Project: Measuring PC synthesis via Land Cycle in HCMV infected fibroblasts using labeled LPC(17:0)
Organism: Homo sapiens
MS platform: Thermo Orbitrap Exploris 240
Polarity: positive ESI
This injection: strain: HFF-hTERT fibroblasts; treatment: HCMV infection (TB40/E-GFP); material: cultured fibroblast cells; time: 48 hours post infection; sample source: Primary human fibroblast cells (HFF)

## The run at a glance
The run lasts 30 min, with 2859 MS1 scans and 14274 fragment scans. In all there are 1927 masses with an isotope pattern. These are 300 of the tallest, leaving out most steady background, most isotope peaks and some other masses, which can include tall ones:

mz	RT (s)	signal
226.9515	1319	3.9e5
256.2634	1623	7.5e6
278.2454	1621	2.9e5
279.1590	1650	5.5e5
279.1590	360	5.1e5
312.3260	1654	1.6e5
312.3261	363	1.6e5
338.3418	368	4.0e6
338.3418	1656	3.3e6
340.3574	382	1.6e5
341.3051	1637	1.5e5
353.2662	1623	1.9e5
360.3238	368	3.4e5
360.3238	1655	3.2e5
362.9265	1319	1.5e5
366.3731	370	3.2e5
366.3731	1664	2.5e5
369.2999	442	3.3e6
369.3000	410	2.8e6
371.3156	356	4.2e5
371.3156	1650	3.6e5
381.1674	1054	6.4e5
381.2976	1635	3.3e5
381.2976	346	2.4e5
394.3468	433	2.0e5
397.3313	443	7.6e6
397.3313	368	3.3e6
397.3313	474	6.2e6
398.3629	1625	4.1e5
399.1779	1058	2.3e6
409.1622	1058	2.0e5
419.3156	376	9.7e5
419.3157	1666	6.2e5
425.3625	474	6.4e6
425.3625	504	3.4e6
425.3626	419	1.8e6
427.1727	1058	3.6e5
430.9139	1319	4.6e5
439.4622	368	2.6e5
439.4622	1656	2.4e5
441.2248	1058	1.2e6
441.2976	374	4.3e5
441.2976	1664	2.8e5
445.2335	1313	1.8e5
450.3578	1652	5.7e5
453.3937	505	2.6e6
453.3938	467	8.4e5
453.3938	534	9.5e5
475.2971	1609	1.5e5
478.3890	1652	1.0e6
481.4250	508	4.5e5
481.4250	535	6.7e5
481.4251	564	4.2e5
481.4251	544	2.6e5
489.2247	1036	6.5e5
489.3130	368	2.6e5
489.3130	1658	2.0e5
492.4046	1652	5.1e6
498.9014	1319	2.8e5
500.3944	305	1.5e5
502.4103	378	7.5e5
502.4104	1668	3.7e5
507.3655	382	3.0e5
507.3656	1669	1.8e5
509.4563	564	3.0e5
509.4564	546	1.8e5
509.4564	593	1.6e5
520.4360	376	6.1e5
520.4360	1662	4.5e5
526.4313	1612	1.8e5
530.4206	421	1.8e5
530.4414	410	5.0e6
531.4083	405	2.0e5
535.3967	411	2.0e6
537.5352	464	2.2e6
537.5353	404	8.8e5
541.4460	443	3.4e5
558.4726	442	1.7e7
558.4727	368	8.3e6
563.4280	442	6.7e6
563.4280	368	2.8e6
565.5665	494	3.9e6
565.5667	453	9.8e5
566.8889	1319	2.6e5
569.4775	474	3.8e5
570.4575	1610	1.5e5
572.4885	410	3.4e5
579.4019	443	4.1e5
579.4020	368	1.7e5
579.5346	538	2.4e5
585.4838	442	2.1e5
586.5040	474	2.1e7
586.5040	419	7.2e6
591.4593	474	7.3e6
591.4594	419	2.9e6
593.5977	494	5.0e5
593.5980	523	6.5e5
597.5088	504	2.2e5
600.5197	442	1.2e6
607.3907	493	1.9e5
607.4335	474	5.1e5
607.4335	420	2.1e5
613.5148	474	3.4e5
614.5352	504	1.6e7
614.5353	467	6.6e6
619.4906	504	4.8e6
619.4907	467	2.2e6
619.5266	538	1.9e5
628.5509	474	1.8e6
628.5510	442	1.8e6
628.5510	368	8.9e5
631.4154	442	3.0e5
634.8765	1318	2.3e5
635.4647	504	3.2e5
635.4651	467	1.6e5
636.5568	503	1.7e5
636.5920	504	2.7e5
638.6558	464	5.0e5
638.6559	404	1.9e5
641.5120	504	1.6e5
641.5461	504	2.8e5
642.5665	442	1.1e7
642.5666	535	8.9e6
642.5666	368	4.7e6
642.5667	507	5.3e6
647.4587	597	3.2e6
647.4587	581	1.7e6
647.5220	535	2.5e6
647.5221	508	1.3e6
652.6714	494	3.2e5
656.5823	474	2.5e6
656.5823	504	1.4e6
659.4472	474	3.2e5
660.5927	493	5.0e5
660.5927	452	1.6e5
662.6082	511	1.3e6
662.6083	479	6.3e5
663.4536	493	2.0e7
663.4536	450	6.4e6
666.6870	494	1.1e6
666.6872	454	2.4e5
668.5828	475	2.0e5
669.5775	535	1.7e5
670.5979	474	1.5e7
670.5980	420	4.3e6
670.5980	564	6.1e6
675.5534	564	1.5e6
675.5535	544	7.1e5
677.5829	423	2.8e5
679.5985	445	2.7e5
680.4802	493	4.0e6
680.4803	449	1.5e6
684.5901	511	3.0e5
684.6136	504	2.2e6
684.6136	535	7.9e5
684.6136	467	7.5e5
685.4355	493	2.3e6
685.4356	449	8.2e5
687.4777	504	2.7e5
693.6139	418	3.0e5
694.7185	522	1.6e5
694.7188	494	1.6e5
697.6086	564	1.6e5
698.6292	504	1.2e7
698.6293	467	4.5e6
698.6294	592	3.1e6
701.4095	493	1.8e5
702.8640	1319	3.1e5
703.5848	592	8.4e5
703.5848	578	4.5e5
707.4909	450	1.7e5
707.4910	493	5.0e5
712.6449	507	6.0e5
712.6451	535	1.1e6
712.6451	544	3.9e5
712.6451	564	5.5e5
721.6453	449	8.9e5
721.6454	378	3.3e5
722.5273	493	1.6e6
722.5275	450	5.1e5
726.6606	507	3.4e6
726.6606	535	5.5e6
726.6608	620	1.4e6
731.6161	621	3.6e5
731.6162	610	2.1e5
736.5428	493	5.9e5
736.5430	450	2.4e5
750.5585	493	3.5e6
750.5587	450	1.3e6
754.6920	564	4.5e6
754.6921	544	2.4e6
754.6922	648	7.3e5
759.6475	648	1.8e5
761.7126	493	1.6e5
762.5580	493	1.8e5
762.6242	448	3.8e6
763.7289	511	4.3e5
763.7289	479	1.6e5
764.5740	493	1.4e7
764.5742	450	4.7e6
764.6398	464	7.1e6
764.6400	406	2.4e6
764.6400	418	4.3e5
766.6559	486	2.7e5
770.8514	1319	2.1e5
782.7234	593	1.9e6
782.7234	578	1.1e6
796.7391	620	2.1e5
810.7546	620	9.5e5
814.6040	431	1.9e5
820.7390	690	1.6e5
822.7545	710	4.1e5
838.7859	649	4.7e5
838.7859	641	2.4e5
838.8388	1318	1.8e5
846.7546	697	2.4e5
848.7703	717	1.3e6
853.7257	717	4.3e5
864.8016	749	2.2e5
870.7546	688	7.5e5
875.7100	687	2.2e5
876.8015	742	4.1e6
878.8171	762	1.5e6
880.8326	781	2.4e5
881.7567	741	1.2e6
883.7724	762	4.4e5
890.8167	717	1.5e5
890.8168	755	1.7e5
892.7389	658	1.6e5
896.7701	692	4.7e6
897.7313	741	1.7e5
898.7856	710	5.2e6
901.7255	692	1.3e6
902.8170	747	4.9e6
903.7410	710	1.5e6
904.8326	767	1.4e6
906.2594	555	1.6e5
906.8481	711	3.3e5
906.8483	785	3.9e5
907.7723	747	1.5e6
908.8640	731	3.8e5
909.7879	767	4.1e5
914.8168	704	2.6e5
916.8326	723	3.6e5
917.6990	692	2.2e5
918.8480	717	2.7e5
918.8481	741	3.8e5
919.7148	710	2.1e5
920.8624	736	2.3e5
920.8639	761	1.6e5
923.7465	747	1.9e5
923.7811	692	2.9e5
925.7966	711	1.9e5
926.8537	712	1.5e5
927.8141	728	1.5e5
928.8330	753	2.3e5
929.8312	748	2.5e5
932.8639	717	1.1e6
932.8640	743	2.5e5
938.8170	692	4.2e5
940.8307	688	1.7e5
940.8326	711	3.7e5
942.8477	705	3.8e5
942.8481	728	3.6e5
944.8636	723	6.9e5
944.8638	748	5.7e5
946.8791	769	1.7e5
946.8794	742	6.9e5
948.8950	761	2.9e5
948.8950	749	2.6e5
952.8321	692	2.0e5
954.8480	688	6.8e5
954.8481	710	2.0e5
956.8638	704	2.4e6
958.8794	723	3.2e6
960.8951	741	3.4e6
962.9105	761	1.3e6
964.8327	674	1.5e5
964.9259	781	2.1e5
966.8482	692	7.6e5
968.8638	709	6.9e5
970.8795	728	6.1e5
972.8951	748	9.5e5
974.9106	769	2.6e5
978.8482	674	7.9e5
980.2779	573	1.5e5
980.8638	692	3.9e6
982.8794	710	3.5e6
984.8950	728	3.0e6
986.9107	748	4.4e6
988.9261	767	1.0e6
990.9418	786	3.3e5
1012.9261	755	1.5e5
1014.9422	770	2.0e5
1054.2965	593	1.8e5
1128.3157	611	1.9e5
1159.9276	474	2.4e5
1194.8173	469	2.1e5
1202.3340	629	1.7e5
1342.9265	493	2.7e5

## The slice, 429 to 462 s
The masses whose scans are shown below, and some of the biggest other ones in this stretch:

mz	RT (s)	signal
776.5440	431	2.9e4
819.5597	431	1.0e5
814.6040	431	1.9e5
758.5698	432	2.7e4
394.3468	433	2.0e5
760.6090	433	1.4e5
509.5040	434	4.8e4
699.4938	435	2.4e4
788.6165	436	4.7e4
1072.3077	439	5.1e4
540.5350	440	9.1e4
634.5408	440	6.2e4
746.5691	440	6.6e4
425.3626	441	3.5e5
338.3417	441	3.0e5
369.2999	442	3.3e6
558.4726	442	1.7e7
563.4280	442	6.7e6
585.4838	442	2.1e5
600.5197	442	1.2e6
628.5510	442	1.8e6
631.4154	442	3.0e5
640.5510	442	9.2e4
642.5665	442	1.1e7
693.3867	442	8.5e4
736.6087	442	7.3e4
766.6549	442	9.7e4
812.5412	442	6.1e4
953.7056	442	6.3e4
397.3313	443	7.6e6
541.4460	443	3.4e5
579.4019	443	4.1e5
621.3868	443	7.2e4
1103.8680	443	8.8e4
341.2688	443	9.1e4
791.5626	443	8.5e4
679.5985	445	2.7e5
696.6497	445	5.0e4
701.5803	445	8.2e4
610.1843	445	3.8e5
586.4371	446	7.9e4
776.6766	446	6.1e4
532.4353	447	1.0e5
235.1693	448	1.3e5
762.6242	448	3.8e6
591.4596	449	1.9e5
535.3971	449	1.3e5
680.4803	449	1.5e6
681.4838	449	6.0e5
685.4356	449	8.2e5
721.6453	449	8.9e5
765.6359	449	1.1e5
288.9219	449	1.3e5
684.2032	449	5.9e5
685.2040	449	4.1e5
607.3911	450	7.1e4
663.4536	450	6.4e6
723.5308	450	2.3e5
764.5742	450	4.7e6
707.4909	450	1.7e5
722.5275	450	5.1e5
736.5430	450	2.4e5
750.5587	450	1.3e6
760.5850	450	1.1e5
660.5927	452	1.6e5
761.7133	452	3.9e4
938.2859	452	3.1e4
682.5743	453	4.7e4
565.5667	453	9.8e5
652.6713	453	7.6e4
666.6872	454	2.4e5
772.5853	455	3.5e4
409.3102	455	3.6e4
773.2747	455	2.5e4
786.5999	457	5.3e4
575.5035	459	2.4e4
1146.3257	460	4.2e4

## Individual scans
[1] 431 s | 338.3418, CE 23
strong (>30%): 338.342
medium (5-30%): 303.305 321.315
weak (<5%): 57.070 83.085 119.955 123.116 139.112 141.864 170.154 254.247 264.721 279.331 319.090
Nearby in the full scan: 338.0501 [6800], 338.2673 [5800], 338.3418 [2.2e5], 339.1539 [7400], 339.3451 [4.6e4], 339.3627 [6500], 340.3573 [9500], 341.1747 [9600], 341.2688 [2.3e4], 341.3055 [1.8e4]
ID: Ion formula C22H44NO+; adduct and structure open.
Annotated peaks:
338.342 C22H44NO+ (precursor)
321.315 C22H41O+ (loss of NH3)
303.305 C22H39+ (loss of H2O + NH3)
254.247 C16H32NO+ (loss of C6H12)
170.154 C10H20NO+
139.112 C9H15O+
123.116 C9H15+
83.085 C6H11+
57.070 C4H9+

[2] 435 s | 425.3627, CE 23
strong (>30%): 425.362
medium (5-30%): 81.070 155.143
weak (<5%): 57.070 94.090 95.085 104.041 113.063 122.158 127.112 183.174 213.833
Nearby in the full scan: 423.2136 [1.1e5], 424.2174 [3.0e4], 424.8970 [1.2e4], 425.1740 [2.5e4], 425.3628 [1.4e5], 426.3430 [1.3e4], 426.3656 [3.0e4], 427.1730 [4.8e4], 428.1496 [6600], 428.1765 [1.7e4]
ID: Ion formula C26H49O4+; adduct and structure open. May be an in-source fragment.
Annotated peaks:
425.362 C26H49O4+ (precursor)
183.174 C12H23O+
155.143 C10H19O+
127.112 C8H15O+
95.085 C7H11+
81.070 C6H9+
57.070 C4H9+

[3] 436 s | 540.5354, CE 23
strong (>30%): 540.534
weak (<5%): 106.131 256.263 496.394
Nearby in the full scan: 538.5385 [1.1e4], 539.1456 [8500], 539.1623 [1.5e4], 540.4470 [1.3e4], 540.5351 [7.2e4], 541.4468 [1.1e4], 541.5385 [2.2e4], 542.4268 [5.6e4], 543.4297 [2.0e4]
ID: Tentative composition C34H70NO3+.

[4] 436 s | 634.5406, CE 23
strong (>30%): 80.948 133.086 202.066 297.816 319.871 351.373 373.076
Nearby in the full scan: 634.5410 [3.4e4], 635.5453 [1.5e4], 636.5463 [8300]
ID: Tentative composition C39H72NO5+.

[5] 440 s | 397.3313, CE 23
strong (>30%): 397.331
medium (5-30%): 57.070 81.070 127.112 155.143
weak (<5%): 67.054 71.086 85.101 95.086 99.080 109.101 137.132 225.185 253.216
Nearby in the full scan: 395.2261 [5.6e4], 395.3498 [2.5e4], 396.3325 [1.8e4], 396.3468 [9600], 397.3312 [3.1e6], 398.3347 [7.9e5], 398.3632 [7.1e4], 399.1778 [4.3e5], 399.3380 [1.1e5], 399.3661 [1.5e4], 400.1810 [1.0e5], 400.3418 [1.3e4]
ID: Ion formula C24H45O4+; adduct and structure open. Likely class: Fatty Acyls. May be an in-source fragment.
Annotated peaks:
397.331 C24H45O4+ (precursor)
253.216 C16H29O2+
225.185 C14H25O2+
155.143 C10H19O+
137.132 C10H17+
127.112 C8H15O+
109.101 C8H13+
99.080 C6H11O+
95.086 C7H11+
85.101 C6H13+
81.070 C6H9+
71.086 C5H11+
67.054 C5H7+
57.070 C4H9+

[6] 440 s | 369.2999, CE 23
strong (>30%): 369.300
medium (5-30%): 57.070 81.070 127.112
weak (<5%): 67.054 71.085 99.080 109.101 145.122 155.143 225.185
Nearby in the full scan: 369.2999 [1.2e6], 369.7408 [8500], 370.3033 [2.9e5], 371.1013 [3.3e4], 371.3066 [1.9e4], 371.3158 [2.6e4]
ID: Ion formula C22H41O4+; adduct and structure open. Likely class: Fatty Acyls. May be an in-source fragment.
Annotated peaks:
369.300 C22H41O4+ (precursor)
225.185 C14H25O2+
155.143 C10H19O+
127.112 C8H15O+
109.101 C8H13+
99.080 C6H11O+
81.070 C6H9+
67.054 C5H7+
57.070 C4H9+

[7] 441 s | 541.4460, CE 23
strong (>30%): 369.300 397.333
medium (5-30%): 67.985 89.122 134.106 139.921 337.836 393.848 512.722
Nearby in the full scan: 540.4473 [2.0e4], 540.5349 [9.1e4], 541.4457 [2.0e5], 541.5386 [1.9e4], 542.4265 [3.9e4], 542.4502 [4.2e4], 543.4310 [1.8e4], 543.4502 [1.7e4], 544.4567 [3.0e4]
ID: Tentative composition C32H61O6+.

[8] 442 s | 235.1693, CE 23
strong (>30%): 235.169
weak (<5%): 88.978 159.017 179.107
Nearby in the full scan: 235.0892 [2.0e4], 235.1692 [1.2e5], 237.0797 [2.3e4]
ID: Tentative composition C15H23O2+.

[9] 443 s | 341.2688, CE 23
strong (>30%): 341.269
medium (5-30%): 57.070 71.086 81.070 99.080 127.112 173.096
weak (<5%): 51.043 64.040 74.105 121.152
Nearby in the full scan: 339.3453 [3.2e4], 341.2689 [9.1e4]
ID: Ion formula C20H37O4+; adduct and structure open.
Annotated peaks:
341.269 C20H37O4+ (precursor)
173.096 C12H13O+
127.112 C8H15O+
99.080 C6H11O+
81.070 C6H9+
71.086 C5H11+
57.070 C4H9+

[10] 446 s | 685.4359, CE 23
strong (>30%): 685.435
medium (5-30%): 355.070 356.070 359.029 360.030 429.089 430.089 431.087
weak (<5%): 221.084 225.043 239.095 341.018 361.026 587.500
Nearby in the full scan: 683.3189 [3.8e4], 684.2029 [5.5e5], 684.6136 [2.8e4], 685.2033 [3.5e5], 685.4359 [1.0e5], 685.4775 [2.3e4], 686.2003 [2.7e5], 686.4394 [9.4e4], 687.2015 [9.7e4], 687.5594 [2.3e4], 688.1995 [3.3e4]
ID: Ion formula C42H63NaO4P+; adduct and structure open. Another ion of the same compound would help confirm this. The spectrum may be mixed.

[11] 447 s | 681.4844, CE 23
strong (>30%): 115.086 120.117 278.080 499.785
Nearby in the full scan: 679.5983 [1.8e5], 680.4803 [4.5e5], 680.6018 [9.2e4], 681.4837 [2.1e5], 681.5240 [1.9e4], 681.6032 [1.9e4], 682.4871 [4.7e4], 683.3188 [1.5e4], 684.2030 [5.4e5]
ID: Tentative composition C42H67NO4P+. The selected precursor is its M+1 isotope peak.

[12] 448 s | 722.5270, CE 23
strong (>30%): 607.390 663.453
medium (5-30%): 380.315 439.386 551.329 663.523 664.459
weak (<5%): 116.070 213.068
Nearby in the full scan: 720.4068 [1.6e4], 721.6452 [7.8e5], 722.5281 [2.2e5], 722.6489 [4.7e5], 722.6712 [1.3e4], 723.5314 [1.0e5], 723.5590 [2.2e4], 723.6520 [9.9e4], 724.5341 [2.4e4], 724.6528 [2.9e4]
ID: Precursor loses C3H9N to 663.453. Tentative formulas, best first: C45H73NO4P+, score 0.35. The spectrum may be mixed.

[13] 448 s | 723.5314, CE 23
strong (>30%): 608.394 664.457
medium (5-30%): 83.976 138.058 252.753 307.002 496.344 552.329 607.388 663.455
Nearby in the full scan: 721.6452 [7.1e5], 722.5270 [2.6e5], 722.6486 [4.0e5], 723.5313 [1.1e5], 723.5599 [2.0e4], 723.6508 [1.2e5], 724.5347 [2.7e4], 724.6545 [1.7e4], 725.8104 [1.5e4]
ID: Tentative composition C40H77NaO7P+. Another ion of the same compound would help confirm this. The spectrum may be mixed.

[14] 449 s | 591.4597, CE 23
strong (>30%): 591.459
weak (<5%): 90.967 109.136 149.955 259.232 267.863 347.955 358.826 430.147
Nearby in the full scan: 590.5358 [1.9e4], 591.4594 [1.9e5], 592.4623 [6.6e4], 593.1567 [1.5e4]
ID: Ion formula C34H64NaO6+; adduct and structure open. Another ion of the same compound would help confirm this.

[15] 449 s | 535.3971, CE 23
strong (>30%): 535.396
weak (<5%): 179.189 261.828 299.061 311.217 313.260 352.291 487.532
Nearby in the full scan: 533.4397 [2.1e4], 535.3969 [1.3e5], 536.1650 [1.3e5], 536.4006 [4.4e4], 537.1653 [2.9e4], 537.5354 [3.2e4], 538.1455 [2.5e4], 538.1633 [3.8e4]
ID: Tentative composition C30H56NaO6+. Another ion of the same compound would help confirm this.

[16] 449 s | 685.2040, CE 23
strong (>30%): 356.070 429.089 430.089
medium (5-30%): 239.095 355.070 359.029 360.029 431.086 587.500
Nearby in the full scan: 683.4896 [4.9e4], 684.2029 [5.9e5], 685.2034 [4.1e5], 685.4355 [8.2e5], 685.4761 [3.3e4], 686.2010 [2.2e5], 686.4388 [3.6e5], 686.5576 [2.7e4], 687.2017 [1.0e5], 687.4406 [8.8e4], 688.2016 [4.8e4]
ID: Likely siloxane background ion. The spectrum may be mixed.

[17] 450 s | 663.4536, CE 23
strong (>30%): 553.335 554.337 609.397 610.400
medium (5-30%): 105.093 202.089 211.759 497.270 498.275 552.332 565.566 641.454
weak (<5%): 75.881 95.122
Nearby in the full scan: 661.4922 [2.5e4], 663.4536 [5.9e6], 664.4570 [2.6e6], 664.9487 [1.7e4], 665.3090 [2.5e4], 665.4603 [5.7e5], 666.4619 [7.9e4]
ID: Elutes with scan 10, and together they fit one molecule, C42H63O4P, as [M+Na]+ there and [M+H]+ here. That would make the ion C42H64O4P+.

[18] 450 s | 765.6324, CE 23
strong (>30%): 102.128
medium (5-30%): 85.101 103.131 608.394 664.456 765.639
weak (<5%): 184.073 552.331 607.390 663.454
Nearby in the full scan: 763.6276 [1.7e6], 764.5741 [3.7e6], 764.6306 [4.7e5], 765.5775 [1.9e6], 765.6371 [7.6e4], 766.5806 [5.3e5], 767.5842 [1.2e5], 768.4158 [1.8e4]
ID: No confident match or formula. The spectrum may be mixed.

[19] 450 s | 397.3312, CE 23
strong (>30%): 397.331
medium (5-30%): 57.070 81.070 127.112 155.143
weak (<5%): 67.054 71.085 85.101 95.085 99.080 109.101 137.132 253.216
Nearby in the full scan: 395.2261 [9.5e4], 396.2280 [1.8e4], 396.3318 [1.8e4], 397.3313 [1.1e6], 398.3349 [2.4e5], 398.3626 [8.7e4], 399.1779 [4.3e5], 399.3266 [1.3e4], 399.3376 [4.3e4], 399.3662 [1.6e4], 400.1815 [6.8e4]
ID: Ion formula C24H45O4+; adduct and structure open. Likely class: Fatty Acyls. May be an in-source fragment.
Annotated peaks:
397.331 C24H45O4+ (precursor)
253.216 C16H29O2+
155.143 C10H19O+
137.132 C10H17+
127.112 C8H15O+
109.101 C8H13+
99.080 C6H11O+
95.085 C7H11+
85.101 C6H13+
81.070 C6H9+
71.085 C5H11+
67.054 C5H7+
57.070 C4H9+

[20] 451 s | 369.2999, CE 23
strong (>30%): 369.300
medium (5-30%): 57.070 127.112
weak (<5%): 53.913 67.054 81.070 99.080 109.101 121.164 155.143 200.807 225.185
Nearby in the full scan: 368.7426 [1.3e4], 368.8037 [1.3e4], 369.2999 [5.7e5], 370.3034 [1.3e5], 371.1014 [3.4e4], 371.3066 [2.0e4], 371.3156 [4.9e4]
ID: Ion formula C22H41O4+; adduct and structure open. Likely class: Fatty Acyls. May be an in-source fragment.
Annotated peaks:
369.300 C22H41O4+ (precursor)
225.185 C14H25O2+
155.143 C10H19O+
127.112 C8H15O+
109.101 C8H13+
99.080 C6H11O+
81.070 C6H9+
67.054 C5H7+
57.070 C4H9+

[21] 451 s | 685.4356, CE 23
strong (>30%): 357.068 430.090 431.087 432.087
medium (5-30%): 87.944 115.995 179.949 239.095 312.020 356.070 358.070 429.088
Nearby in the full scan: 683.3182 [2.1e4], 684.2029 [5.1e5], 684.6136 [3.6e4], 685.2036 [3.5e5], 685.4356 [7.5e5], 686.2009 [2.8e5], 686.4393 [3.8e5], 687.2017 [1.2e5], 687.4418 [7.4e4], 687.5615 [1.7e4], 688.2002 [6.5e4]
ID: Ion formula C42H63NaO4P+; adduct and structure open. Another ion of the same compound would help confirm this. Much of the strong signal is not assigned to this ion.

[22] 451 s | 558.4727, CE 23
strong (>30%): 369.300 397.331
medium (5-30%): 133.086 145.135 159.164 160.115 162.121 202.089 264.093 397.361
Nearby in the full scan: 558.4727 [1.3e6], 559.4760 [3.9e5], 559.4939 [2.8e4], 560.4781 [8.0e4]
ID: Tentative composition C32H64NO6+.
Annotated peaks:
397.331 C24H45O4+
369.300 C22H41O4+

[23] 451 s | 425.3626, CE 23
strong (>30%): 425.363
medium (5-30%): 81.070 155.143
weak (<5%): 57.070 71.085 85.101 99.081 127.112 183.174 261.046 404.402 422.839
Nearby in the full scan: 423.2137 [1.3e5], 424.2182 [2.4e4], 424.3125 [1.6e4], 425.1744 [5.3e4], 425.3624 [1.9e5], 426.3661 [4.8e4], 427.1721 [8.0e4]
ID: Ion formula C26H49O4+; adduct and structure open. May be an in-source fragment.
Annotated peaks:
425.363 C26H49O4+ (precursor)
183.174 C12H23O+
155.143 C10H19O+
127.112 C8H15O+
99.081 C6H11O+
85.101 C6H13+
81.070 C6H9+
71.085 C5H11+
57.070 C4H9+

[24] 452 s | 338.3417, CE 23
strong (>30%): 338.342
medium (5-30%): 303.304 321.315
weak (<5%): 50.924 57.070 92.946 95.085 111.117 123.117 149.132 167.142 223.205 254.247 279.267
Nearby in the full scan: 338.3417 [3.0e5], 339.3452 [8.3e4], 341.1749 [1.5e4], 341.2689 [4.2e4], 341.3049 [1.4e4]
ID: Probably FA 22:1 amide, C22H43NO, as [M+H]+.
Annotated peaks:
338.342 C22H44NO+ (precursor)
321.315 C22H41O+ (loss of NH3)
303.304 C22H39+ (loss of H2O + NH3)
279.267 C19H35O+ (loss of C3H9N)
254.247 C16H32NO+ (loss of C6H12)
223.205 C15H27O+
149.132 C11H17+
123.117 C9H15+
111.117 C8H15+
95.085 C7H11+
57.070 C4H9+

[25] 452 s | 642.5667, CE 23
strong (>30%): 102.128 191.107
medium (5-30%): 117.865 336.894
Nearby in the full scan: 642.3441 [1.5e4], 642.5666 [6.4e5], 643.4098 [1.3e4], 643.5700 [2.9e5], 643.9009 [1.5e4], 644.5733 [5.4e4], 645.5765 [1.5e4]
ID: Ion formula C38H76NO6+; adduct and structure open. Likely class: Glycerolipids. A better scan would help confirm this.
Annotated peaks:
191.107 C12H15O2+

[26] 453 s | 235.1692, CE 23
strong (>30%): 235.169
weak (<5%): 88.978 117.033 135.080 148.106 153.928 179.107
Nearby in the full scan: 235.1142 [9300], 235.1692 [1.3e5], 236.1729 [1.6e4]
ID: Ion formula C15H23O2+; adduct and structure open.
Annotated peaks:
235.169 C15H23O2+ (precursor)
179.107 C11H15O2+ (loss of C4H8)
135.080 C9H11O+
117.033 C8H5O+

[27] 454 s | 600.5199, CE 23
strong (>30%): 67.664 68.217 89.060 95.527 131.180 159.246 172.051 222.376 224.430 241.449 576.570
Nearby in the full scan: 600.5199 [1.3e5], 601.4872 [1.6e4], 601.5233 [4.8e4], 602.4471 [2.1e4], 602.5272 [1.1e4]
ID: Ion formula C35H70NO6+; adduct and structure open. A better scan would help confirm this. Much of the strong signal is not assigned to this ion.

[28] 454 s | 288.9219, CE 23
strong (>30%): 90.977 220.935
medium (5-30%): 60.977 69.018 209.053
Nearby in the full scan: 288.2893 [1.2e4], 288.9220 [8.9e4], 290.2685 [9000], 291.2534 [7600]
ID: Likely inorganic or metal-containing ion.

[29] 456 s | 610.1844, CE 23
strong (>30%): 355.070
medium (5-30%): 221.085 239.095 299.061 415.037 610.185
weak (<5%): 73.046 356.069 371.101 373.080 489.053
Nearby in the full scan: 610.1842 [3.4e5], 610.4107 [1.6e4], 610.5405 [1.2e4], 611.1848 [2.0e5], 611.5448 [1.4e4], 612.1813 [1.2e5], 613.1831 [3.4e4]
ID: Likely siloxane background ion.

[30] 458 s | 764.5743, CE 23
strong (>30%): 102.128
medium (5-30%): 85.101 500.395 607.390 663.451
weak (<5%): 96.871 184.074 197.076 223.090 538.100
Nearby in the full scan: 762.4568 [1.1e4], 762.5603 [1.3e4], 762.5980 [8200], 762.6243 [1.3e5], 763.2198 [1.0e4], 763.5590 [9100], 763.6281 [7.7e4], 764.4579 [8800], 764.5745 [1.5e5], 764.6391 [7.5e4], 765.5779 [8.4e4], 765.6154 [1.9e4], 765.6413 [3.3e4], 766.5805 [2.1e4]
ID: No confident match or formula.

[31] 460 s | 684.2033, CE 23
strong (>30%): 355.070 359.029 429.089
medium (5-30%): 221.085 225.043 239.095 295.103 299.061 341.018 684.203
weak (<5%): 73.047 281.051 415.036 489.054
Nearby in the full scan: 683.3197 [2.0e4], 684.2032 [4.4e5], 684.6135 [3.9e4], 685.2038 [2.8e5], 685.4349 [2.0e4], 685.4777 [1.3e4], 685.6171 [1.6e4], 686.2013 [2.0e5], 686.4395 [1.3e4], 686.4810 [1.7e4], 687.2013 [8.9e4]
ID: Likely siloxane background ion.

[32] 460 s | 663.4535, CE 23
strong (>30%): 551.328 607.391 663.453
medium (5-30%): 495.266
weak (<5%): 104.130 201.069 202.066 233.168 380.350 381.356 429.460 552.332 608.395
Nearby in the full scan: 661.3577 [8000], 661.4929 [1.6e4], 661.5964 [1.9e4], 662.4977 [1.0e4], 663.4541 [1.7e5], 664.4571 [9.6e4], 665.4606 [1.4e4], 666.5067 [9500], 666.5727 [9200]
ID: This mass peaks at the same time as that of scan 10, and together they fit one molecule, C42H63O4P, as [M+Na]+ there and [M+H]+ here. [M+H]+ of C42H63O4P, probably Tris(2,4-di-tert-butylphenyl)phosphate, CC(C)(C)c1ccc(OP(=O)(Oc2ccc(C(C)(C)C)cc2C(C)(C)C)Oc2ccc(C(C)(C)C)cc2C(C)(C)C)c(C(C)(C)C)c1. Likely class: Organic phosphoric acids and derivatives.
Annotated peaks:
663.453 C42H64O4P+ (precursor)
607.391 C38H56O4P+ (loss of C4H8)
551.328 C34H48O4P+
495.266 C30H40O4P+
Chance of each structure for C42H63O4P [M+H]+:
Tris(2,4-di-tert-butylphenyl)phosphate, CC(C)(C)c1ccc(OP(=O)(Oc2ccc(C(C)(C)C)cc2C(C)(C)C)Oc2ccc(C(C)(C)C)cc2C(C)(C)C)c(C(C)(C)C)c1 (0.78)
not listed (0.22)

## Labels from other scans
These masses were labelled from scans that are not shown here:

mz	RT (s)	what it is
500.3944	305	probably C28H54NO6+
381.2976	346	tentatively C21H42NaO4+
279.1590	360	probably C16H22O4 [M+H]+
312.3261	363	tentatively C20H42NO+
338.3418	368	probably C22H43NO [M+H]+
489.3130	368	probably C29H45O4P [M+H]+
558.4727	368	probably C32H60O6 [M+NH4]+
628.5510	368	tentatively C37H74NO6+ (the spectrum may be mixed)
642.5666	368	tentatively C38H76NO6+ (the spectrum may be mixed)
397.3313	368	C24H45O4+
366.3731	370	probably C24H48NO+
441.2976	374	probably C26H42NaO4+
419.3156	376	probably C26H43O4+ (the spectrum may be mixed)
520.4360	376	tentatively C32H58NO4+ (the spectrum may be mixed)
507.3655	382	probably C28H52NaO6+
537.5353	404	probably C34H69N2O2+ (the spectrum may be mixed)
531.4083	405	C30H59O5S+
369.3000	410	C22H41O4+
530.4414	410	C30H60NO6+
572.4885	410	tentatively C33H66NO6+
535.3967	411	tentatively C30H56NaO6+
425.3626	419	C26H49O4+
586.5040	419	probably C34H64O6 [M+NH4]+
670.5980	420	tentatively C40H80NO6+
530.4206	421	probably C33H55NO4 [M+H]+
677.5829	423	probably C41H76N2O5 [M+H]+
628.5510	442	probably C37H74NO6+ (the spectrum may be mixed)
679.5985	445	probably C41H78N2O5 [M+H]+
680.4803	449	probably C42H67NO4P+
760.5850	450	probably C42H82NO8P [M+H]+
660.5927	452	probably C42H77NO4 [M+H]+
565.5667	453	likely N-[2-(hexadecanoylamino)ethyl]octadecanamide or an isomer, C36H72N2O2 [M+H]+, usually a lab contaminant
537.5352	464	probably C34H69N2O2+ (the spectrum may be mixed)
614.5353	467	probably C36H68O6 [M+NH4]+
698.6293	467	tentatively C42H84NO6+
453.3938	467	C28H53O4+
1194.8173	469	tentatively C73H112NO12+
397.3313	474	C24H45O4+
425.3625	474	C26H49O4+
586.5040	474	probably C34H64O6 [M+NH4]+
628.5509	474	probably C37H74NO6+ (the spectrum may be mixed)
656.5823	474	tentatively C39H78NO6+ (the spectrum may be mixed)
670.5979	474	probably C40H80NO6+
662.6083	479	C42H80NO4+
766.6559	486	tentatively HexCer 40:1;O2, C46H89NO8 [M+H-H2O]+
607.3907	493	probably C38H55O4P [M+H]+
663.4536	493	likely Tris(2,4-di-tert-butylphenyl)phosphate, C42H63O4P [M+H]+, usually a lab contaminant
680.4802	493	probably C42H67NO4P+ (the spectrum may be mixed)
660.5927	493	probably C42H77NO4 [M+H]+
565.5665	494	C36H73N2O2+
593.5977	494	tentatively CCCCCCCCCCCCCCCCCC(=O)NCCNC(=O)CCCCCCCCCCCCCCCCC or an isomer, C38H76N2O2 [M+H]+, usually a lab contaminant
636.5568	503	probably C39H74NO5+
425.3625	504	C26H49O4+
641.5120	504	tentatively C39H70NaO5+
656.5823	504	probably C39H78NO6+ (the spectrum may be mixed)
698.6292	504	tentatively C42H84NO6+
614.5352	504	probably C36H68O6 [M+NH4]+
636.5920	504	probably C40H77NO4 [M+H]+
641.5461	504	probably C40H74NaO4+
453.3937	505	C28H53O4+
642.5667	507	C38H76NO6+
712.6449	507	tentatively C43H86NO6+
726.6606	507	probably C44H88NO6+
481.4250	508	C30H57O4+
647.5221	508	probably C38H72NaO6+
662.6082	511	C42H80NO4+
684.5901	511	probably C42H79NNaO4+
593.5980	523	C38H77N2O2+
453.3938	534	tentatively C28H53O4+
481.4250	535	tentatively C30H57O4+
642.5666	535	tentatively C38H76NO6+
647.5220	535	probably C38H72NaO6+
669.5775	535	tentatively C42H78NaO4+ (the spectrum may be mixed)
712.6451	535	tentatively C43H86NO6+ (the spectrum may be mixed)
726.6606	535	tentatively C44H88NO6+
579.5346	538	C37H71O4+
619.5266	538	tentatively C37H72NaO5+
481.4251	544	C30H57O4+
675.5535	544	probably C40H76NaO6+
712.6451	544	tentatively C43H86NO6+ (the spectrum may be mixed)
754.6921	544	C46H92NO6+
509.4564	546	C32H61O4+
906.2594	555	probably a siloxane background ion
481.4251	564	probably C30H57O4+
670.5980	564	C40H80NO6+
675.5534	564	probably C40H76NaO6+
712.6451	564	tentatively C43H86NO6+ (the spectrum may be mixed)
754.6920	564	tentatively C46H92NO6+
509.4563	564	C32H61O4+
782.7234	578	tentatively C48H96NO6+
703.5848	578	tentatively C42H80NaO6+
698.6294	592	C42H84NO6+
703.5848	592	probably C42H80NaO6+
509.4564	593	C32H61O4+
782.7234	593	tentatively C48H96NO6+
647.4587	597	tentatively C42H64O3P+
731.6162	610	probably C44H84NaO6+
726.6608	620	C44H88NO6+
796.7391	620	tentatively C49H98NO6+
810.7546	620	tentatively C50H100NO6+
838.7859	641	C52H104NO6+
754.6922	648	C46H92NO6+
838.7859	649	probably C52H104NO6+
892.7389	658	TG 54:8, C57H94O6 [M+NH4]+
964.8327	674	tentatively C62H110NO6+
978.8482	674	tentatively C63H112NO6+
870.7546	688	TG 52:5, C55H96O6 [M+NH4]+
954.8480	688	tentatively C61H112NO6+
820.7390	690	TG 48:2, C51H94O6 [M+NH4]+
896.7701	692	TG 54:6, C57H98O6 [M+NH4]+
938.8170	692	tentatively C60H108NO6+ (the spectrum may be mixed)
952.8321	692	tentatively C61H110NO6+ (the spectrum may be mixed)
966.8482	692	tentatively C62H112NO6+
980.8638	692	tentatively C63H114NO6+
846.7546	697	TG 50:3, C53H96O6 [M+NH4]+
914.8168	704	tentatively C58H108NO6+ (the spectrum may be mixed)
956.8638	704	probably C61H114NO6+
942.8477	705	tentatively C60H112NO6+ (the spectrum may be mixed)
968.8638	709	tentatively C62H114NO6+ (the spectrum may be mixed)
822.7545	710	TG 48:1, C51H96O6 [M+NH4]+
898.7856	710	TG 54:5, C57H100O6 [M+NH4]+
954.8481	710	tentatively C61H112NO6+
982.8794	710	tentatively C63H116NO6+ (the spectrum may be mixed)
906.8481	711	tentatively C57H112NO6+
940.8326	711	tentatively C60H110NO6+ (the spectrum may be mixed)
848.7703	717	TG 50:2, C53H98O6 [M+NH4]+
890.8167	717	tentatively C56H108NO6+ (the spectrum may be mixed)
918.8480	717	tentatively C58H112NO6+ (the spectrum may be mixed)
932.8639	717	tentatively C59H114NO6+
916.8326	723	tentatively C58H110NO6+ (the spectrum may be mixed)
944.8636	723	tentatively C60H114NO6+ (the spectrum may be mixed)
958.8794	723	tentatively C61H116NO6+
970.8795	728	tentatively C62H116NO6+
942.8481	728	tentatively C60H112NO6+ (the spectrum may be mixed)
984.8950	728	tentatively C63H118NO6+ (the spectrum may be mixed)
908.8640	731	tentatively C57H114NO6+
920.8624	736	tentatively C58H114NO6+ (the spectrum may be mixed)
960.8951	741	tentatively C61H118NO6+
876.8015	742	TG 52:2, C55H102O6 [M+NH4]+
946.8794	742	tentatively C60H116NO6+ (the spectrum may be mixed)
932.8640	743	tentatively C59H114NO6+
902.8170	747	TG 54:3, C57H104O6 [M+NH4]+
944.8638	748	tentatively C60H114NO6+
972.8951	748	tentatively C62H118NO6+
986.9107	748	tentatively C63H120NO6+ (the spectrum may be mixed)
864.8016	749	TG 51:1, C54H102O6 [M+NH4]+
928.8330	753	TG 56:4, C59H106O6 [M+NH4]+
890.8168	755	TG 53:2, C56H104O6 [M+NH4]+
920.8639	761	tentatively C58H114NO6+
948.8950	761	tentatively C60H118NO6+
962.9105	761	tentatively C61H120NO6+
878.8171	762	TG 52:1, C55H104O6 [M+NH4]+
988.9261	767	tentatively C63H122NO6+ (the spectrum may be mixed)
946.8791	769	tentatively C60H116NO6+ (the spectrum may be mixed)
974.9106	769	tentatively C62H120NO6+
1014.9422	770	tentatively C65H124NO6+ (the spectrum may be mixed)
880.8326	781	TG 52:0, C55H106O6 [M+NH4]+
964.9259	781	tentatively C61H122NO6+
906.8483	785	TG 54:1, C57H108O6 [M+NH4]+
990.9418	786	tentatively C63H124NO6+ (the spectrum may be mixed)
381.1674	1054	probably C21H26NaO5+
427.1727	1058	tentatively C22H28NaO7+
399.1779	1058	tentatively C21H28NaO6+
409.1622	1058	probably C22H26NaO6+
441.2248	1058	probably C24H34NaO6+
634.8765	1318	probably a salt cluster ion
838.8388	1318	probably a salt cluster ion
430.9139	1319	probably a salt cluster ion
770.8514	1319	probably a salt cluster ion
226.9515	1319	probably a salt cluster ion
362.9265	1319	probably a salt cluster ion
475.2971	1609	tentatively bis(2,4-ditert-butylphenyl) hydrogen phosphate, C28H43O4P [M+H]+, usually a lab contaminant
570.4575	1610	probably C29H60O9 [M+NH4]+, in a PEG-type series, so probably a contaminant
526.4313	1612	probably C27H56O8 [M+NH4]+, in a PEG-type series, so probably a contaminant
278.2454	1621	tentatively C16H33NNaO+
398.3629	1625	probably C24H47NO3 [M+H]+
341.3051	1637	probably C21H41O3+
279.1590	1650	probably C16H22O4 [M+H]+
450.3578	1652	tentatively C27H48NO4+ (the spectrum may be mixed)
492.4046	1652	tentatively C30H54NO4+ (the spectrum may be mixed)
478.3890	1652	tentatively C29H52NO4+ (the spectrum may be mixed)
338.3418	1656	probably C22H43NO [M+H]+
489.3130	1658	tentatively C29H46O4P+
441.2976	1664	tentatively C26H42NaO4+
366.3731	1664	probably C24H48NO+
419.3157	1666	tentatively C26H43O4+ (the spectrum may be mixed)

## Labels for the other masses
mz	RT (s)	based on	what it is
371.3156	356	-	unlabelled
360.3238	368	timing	probably [M+Na]+ of the molecule that gives 338.3418 (C22H43NO)
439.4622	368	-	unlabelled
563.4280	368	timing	probably [M+Na]+ of the molecule that gives 558.4727 (C32H60O6)
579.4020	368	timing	probably [M+K]+ of the molecule that gives 558.4727 (C32H60O6)
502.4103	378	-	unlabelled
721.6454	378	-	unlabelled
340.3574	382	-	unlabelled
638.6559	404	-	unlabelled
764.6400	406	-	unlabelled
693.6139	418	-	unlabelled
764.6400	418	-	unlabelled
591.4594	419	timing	probably [M+Na]+ of the molecule that gives 586.5040 (C34H64O6)
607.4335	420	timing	probably [M+K]+ of the molecule that gives 586.5040 (C34H64O6)
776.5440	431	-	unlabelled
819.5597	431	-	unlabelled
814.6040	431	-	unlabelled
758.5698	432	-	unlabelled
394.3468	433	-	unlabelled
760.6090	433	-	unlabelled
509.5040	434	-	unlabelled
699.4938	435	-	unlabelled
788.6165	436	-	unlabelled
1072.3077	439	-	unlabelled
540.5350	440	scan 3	tentatively C34H70NO3+
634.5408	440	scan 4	tentatively C39H72NO5+
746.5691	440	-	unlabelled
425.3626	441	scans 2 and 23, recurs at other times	C26H49O4+ (perhaps background, or a peak's tail)
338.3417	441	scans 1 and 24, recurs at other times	likely FA 22:1 amide, C22H43NO [M+H]+, usually a lab contaminant (perhaps background, or a peak's tail)
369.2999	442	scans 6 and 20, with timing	C22H41O4+, probably an in-source fragment of the molecule that gives 558.4726 (tentatively C32H60O6)
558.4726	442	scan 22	tentatively C32H64NO6+, which with 563.4280, 579.4019, 1103.8680, 369.2999 and 397.3313 fits [M+NH4]+ of C32H60O6
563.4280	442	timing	probably [M+Na]+ of the molecule that gives 558.4726 (tentatively C32H60O6)
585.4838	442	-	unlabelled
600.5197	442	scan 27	probably C35H70NO6+ (the spectrum may be mixed)
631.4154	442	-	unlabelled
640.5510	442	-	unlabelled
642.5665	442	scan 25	probably C38H76NO6+
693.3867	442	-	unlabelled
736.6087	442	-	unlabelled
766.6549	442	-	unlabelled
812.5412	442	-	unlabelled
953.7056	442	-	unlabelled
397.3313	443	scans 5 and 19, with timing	C24H45O4+, probably an in-source fragment of the molecule that gives 558.4726 (tentatively C32H60O6)
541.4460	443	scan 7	tentatively C32H61O6+
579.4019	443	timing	probably [M+K]+ of the molecule that gives 558.4726 (tentatively C32H60O6)
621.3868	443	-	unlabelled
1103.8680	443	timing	probably [2M+Na]+ of the molecule that gives 558.4726 (tentatively C32H60O6)
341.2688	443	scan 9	C20H37O4+
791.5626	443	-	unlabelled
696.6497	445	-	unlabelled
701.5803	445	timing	probably [M+Na]+ of the molecule that gives 679.5985 (C41H78N2O5)
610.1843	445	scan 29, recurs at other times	probably a siloxane background ion (perhaps background, or a peak's tail)
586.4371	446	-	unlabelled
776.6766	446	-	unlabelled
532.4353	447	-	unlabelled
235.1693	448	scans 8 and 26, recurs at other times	tentatively C15H23O2+ (perhaps background, or a peak's tail)
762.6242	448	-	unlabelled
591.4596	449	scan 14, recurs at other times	probably C34H64NaO6+ (perhaps background, or a peak's tail)
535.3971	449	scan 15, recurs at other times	tentatively C30H56NaO6+ (perhaps background, or a peak's tail)
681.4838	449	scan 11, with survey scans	probably an isotope peak of 680.4803
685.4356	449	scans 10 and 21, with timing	probably [M+Na]+ of the molecule that gives 663.4536 (likely Tris(2,4-di-tert-butylphenyl)phosphate), usually a lab contaminant
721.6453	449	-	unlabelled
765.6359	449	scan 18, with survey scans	probably an isotope peak of 762.6242
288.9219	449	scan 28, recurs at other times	probably an inorganic or metal-containing ion (perhaps background, or a peak's tail)
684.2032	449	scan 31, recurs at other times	probably a siloxane background ion (perhaps background, or a peak's tail)
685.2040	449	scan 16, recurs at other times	probably a siloxane background ion (perhaps background, or a peak's tail)
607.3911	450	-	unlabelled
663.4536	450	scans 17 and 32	likely Tris(2,4-di-tert-butylphenyl)phosphate, C42H63O4P [M+H]+, usually a lab contaminant
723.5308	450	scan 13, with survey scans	probably an isotope peak of 722.5275, and not the ion that its scan alone suggests
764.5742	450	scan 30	unlabelled
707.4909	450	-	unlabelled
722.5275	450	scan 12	unlabelled
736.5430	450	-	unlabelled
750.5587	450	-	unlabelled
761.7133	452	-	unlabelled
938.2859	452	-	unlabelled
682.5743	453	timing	probably [M+Na]+ of the molecule that gives 660.5927 (C42H77NO4)
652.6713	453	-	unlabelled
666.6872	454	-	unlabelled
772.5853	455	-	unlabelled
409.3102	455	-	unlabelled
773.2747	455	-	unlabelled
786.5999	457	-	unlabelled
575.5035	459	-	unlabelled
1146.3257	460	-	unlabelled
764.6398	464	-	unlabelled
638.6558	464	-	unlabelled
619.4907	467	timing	probably [M+Na]+ of the molecule that gives 614.5353 (C36H68O6)
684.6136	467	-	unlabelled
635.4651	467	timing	probably [M+K]+ of the molecule that gives 614.5353 (C36H68O6)
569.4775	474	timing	probably [M+H]+ of the molecule that gives 586.5040 (C34H64O6)
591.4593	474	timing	probably [M+Na]+ of the molecule that gives 586.5040 (C34H64O6)
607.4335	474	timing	probably [M+K]+ of the molecule that gives 586.5040 (C34H64O6)
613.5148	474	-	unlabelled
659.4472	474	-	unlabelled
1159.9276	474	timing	probably [2M+Na]+ of the molecule that gives 586.5040 (C34H64O6)
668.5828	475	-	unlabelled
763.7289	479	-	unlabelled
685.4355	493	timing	probably [M+Na]+ of the molecule that gives 663.4536 (likely Tris(2,4-di-tert-butylphenyl)phosphate), usually a lab contaminant
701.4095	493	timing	probably [M+K]+ of the molecule that gives 663.4536 (likely Tris(2,4-di-tert-butylphenyl)phosphate), usually a lab contaminant
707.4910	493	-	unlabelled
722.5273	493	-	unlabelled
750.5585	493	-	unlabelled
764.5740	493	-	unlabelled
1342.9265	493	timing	probably [2M+NH4]+ of the molecule that gives 663.4536 (likely Tris(2,4-di-tert-butylphenyl)phosphate), usually a lab contaminant
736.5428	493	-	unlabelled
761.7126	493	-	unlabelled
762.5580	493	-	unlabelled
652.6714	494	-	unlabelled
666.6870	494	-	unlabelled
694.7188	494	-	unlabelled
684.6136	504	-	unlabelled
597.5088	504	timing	probably [M+H]+ of the molecule that gives 614.5352 (C36H68O6)
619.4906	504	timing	probably [M+Na]+ of the molecule that gives 614.5352 (C36H68O6)
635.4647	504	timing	probably [M+K]+ of the molecule that gives 614.5352 (C36H68O6)
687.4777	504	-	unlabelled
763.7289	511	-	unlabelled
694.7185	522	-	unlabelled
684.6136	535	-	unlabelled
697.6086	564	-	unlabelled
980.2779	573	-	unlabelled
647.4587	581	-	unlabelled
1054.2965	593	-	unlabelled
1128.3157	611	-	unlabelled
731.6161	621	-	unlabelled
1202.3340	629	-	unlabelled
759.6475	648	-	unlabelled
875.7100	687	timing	probably [M+Na]+ of the molecule that gives 870.7546 (TG 52:5)
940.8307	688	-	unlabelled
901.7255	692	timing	probably [M+Na]+ of the molecule that gives 896.7701 (TG 54:6)
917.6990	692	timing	probably [M+K]+ of the molecule that gives 896.7701 (TG 54:6)
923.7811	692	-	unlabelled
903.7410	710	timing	probably [M+Na]+ of the molecule that gives 898.7856 (TG 54:5)
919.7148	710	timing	probably [M+K]+ of the molecule that gives 898.7856 (TG 54:5)
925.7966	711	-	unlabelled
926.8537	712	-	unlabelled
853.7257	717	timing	probably [M+Na]+ of the molecule that gives 848.7703 (TG 50:2)
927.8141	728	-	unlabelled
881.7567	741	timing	probably [M+Na]+ of the molecule that gives 876.8015 (TG 52:2)
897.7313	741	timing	probably [M+K]+ of the molecule that gives 876.8015 (TG 52:2)
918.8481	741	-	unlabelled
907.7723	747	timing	probably [M+Na]+ of the molecule that gives 902.8170 (TG 54:3)
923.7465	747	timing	probably [M+K]+ of the molecule that gives 902.8170 (TG 54:3)
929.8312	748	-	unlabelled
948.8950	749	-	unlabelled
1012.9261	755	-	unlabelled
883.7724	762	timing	probably [M+Na]+ of the molecule that gives 878.8171 (TG 52:1)
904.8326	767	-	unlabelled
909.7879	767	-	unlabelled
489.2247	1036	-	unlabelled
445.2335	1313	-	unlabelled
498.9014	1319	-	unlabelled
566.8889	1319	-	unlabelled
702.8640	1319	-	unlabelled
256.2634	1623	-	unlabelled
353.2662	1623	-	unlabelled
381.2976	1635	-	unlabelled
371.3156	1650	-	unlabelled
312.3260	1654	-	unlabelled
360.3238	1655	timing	probably [M+Na]+ of the molecule that gives 338.3418 (C22H43NO)
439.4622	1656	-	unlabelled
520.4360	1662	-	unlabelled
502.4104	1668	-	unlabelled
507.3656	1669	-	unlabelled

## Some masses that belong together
- At 368 s, 3 masses probably come from one molecule, C32H60O6: 558.4727 [M+NH4]+, 563.4280 [M+Na]+ and 579.4020 [M+K]+.
- At 368 s, 2 masses probably come from one molecule, C22H43NO: 338.3418 [M+H]+ and 360.3238 [M+Na]+.
- At 419 s, 3 masses probably come from one molecule, C34H64O6: 586.5040 [M+NH4]+, 591.4594 [M+Na]+ and 607.4335 [M+K]+.
- At 442 s, 6 masses probably come from one molecule, C32H60O6: 558.4726 [M+NH4]+, 563.4280 [M+Na]+, 579.4019 [M+K]+, 1103.8680 [2M+Na]+, 369.2999 fragment and 397.3313 fragment.
- At 445 s, 2 masses probably come from one molecule, C41H78N2O5: 679.5985 [M+H]+ and 701.5803 [M+Na]+.
- At 450 s, 2 masses probably come from one molecule, likely Tris(2,4-di-tert-butylphenyl)phosphate (C42H63O4P), usually a lab contaminant: 663.4536 [M+H]+ and 685.4356 [M+Na]+.
- At 452 s, 2 masses probably come from one molecule, C42H77NO4: 660.5927 [M+H]+ and 682.5743 [M+Na]+.
- At 467 s, 3 masses probably come from one molecule, C36H68O6: 614.5353 [M+NH4]+, 619.4907 [M+Na]+ and 635.4651 [M+K]+.
- At 474 s, 5 masses probably come from one molecule, C34H64O6: 586.5040 [M+NH4]+, 569.4775 [M+H]+, 591.4593 [M+Na]+, 607.4335 [M+K]+ and 1159.9276 [2M+Na]+.
- At 493 s, 4 masses probably come from one molecule, likely Tris(2,4-di-tert-butylphenyl)phosphate (C42H63O4P), usually a lab contaminant: 663.4536 [M+H]+, 685.4355 [M+Na]+, 701.4095 [M+K]+ and 1342.9265 [2M+NH4]+.
- At 504 s, 4 masses probably come from one molecule, C36H68O6: 614.5352 [M+NH4]+, 597.5088 [M+H]+, 619.4906 [M+Na]+ and 635.4647 [M+K]+.
- At 688 s, 2 masses probably come from one molecule, TG 52:5 (C55H96O6): 870.7546 [M+NH4]+ and 875.7100 [M+Na]+.
- At 692 s, 3 masses probably come from one molecule, TG 54:6 (C57H98O6): 896.7701 [M+NH4]+, 901.7255 [M+Na]+ and 917.6990 [M+K]+.
- At 710 s, 3 masses probably come from one molecule, TG 54:5 (C57H100O6): 898.7856 [M+NH4]+, 903.7410 [M+Na]+ and 919.7148 [M+K]+.
- At 717 s, 2 masses probably come from one molecule, TG 50:2 (C53H98O6): 848.7703 [M+NH4]+ and 853.7257 [M+Na]+.
- At 742 s, 3 masses probably come from one molecule, TG 52:2 (C55H102O6): 876.8015 [M+NH4]+, 881.7567 [M+Na]+ and 897.7313 [M+K]+.
- At 747 s, 3 masses probably come from one molecule, TG 54:3 (C57H104O6): 902.8170 [M+NH4]+, 907.7723 [M+Na]+ and 923.7465 [M+K]+.
- At 762 s, 2 masses probably come from one molecule, TG 52:1 (C55H104O6): 878.8171 [M+NH4]+ and 883.7724 [M+Na]+.
- At 1656 s, 2 masses probably come from one molecule, C22H43NO: 338.3418 [M+H]+ and 360.3238 [M+Na]+.